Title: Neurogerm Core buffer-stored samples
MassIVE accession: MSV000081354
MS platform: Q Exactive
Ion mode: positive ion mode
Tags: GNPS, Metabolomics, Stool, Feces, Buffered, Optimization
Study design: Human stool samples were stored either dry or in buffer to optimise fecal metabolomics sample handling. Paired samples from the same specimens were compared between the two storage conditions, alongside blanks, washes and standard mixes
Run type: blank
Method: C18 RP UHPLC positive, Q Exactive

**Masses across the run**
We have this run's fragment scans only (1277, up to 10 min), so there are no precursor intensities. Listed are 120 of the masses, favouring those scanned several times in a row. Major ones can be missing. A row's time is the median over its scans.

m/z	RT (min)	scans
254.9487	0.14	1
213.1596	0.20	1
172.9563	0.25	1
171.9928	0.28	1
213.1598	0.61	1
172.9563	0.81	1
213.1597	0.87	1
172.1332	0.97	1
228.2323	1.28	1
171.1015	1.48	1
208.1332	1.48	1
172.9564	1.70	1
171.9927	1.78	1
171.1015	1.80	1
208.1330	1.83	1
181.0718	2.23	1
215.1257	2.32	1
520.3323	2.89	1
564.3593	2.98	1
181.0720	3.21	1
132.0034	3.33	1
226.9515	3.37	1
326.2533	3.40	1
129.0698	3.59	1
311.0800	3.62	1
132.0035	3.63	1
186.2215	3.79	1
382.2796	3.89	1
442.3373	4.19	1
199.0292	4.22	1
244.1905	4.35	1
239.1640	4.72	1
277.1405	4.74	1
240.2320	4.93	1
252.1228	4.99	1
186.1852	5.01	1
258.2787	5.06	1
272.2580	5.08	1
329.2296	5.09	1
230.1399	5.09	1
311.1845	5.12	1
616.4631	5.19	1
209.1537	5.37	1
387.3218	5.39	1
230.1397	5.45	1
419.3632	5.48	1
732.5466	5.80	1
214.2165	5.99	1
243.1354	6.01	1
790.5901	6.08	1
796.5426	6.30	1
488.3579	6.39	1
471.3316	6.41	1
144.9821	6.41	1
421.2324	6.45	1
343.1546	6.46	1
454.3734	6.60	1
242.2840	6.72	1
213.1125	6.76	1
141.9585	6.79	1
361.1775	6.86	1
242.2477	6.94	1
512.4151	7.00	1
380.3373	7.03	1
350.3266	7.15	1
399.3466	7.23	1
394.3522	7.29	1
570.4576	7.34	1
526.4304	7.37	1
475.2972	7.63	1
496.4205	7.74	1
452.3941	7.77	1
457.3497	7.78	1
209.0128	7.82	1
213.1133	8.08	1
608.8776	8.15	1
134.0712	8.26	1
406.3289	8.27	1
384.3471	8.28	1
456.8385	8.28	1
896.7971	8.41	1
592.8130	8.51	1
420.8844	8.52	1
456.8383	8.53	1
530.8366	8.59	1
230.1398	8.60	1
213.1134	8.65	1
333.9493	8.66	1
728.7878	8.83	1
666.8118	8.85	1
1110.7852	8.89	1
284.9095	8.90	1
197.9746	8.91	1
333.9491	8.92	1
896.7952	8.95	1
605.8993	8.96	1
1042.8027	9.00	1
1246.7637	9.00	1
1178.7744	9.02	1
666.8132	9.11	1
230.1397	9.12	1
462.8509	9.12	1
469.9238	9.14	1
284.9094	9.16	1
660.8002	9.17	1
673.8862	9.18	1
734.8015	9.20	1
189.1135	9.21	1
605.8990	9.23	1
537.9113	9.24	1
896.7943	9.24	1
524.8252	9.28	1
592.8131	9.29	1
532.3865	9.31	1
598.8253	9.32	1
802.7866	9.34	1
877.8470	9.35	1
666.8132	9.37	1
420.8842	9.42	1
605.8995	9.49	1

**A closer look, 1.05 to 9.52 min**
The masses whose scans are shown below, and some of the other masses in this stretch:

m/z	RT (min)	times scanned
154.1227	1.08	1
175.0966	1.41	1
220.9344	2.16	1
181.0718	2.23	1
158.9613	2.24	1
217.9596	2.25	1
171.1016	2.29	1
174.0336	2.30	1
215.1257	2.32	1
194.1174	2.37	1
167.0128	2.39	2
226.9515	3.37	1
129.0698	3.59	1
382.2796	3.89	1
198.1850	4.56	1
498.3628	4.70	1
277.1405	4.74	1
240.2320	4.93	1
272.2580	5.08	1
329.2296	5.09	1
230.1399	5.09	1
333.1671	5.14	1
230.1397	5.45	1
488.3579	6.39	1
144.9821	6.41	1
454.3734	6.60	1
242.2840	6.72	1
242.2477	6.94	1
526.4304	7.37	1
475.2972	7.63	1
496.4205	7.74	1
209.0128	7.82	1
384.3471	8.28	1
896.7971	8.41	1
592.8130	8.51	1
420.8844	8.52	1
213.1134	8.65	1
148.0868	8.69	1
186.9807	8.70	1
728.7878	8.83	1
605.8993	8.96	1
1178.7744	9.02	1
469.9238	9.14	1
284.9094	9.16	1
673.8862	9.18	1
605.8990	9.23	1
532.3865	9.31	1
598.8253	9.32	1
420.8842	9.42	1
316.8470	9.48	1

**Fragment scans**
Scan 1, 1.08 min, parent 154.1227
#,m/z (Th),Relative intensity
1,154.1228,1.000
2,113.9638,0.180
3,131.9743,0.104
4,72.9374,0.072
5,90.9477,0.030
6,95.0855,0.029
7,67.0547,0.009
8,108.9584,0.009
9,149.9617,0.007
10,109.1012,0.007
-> Ion formula C9H16NO+; adduct and structure open.

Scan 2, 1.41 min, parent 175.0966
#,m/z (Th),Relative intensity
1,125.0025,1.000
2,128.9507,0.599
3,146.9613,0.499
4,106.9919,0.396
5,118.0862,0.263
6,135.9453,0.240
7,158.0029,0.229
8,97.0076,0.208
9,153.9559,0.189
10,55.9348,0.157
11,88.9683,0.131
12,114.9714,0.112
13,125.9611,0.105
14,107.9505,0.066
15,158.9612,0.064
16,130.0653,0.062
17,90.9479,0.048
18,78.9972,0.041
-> Best ion formula, uncertain: C8H15O4+. The call may need more than this one scan. Much of the strong signal is not assigned to this ion.

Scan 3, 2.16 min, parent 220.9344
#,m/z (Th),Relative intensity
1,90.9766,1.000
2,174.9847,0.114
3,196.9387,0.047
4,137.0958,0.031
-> Reads as inorganic or metal-containing ion. This scan alone may not settle the call. Confidence 0.78.

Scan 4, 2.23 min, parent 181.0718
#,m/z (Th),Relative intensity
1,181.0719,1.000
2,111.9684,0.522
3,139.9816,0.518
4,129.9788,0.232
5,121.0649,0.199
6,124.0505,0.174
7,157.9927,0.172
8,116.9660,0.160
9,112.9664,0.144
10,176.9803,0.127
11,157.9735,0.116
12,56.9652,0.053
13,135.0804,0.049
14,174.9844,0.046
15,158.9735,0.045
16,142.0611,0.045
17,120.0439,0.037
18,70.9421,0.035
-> Best ion formula, uncertain: C7H9N4O2+. Much of the strong signal is not assigned to this ion.

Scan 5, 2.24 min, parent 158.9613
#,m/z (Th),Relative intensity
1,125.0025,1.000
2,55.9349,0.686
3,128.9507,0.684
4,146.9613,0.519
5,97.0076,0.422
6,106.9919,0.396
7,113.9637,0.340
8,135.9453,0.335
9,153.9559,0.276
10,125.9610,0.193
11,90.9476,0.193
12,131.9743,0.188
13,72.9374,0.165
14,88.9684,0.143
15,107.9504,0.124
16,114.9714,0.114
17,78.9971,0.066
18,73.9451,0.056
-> Reads as salt cluster ion. Confidence 0.80.

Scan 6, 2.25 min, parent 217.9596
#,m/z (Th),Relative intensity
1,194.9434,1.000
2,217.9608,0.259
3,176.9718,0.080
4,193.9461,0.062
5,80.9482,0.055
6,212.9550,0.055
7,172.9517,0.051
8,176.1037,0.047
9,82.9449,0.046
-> Reads as inorganic or metal-containing ion. Confidence 0.80.

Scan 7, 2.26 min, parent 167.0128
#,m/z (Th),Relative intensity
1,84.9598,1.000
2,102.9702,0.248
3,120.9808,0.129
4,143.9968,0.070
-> Reads as inorganic or metal-containing ion. Confidence 0.80.

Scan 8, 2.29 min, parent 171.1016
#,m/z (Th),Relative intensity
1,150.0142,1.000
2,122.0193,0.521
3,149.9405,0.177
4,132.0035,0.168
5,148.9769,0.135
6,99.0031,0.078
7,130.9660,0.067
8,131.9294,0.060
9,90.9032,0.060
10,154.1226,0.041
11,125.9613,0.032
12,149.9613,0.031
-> Best ion formula, uncertain: C9H15O3+. This ion alone may not settle the call. Much of the strong signal is not assigned to this ion.

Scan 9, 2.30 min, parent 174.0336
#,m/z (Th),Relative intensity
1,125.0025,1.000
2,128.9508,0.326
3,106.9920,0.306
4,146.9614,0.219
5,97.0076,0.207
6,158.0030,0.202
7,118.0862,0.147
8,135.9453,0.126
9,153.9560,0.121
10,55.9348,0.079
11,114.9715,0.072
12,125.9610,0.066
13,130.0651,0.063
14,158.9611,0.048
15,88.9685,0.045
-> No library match. No formula scored well.

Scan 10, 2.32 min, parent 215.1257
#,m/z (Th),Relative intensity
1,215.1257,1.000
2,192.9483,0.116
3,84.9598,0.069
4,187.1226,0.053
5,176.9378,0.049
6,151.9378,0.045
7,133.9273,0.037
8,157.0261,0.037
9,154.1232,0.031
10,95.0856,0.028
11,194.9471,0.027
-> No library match. No formula scored well.

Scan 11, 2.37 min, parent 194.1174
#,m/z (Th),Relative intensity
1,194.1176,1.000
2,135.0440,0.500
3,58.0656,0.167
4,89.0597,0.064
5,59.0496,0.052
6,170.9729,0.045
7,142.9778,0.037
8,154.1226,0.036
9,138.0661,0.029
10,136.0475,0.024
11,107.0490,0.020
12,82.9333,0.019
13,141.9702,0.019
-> Tentatively (4-carboxyphenyl)methyl-trimethylazanium, C[N+](C)(C)Cc1ccc(C(=O)O)cc1 (C11H16NO2, [M]+). Confidence 0.54.
Structure candidates for C11H16NO2 [M]+, most likely first: (4-carboxyphenyl)methyl-trimethylazanium, C[N+](C)(C)Cc1ccc(C(=O)O)cc1: 0.54 | (3-carboxyphenyl)methyl-trimethylazanium, C[N+](C)(C)Cc1cccc(C(=O)O)c1: 0.06 | not listed: 0.40
Fragment ions: 58.0656 C3H8N+ (loss of C8H8O2) | 59.0496 C3H7O+ (loss of C8H9NO) | 107.0490 C7H7O+ (loss of C4H9NO) | 135.0440 C8H7O2+ (loss of C3H9N) | 194.1176 C11H16NO2+ (precursor)

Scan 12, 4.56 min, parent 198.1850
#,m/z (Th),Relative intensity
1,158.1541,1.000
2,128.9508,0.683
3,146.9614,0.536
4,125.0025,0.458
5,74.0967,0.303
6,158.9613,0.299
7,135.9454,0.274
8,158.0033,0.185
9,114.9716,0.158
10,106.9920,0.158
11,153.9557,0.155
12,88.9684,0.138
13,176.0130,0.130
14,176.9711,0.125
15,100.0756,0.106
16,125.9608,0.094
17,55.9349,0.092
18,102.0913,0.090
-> Best ion formula, uncertain: C12H24NO+. The call may need more than this one scan. Much of the strong signal is not assigned to this ion.

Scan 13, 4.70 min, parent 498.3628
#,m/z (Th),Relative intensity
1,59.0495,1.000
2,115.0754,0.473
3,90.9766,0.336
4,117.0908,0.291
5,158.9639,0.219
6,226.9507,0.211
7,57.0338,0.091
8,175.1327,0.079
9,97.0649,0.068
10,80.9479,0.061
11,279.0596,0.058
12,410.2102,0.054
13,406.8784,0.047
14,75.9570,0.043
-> Ion C24H52NO9+, likely [M+NH4]+ of C24H48O9; structure open. Confidence 0.84.
Fragment ions: 57.0338 C3H5O+ | 59.0495 C3H7O+ | 97.0649 C6H9O+ | 115.0754 C6H11O2+ | 117.0908 C6H13O2+ | 175.1327 C9H19O3+

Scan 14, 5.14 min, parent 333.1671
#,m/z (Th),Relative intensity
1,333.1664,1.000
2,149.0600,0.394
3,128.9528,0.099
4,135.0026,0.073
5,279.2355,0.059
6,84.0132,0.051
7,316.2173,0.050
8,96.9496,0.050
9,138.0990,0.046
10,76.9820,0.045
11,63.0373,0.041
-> Best ion formula, uncertain: C17H26NaO5+. This ion alone may not settle the call.

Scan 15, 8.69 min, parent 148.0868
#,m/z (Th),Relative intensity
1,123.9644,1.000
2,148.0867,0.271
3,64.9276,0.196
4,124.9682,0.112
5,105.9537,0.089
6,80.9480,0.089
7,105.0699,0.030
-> Ion formula C8H10N3+; adduct and structure open. This ion alone may not settle the call. Much of the strong signal is not assigned to this ion.

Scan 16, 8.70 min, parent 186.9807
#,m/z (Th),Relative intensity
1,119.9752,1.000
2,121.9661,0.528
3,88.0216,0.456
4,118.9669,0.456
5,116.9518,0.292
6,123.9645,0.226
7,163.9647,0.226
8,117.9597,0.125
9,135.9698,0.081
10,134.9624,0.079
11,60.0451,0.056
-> Reads as inorganic or metal-containing ion. Confidence 0.80.

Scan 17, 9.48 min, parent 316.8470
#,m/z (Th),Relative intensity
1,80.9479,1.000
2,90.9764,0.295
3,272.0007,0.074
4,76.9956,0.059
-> Reads as inorganic or metal-containing ion. Confidence 0.65.

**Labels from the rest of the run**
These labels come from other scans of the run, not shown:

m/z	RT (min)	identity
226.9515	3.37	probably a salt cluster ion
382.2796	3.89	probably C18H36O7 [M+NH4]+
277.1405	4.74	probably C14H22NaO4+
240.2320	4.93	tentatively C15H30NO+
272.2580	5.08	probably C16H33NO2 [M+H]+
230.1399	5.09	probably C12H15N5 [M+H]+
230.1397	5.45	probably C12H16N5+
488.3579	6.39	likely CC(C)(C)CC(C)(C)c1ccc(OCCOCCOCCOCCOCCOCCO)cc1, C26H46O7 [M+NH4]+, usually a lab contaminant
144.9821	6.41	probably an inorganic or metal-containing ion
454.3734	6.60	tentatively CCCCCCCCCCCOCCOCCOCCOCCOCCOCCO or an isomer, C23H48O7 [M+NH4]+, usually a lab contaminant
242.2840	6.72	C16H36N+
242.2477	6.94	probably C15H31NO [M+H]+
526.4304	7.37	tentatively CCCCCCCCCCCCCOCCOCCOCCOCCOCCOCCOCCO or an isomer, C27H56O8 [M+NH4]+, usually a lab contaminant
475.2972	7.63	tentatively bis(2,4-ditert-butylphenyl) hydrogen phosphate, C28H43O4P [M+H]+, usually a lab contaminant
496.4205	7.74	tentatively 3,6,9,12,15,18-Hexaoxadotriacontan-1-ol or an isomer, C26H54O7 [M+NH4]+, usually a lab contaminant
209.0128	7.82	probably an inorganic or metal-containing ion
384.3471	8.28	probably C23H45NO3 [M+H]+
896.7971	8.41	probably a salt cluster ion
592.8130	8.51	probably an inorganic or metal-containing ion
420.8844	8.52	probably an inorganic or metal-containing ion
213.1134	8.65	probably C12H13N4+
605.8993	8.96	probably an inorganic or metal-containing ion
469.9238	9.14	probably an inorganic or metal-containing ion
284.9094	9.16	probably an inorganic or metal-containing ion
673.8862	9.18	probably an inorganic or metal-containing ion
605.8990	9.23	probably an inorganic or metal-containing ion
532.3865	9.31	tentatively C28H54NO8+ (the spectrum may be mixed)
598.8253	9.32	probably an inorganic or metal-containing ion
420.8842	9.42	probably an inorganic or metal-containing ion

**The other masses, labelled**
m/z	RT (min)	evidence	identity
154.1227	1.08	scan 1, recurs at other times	probably C9H16NO+ (perhaps background, or a peak's tail)
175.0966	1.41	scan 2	tentatively C8H15O4+ (the spectrum may be mixed)
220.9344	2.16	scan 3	probably an inorganic or metal-containing ion
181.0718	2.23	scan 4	tentatively C7H9N4O2+ (the spectrum may be mixed)
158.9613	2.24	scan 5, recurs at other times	probably a salt cluster ion (perhaps background, or a peak's tail)
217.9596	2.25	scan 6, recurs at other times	probably an inorganic or metal-containing ion (perhaps background, or a peak's tail)
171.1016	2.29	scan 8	tentatively C9H15O3+ (the spectrum may be mixed)
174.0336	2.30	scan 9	not assigned
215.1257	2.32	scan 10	not assigned
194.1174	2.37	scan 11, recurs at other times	tentatively (4-carboxyphenyl)methyl-trimethylazanium, C11H16NO2 [M]+, usually a lab contaminant (perhaps background, or a peak's tail)
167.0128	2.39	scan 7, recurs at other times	probably an inorganic or metal-containing ion (perhaps background, or a peak's tail)
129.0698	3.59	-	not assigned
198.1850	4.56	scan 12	tentatively C12H24NO+ (the spectrum may be mixed)
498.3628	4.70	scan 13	probably C24H48O9 [M+NH4]+
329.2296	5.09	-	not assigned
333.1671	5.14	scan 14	tentatively C17H26NaO5+
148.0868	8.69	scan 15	probably C8H10N3+ (the spectrum may be mixed)
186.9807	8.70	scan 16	probably an inorganic or metal-containing ion
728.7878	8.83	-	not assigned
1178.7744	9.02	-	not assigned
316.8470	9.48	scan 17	probably an inorganic or metal-containing ion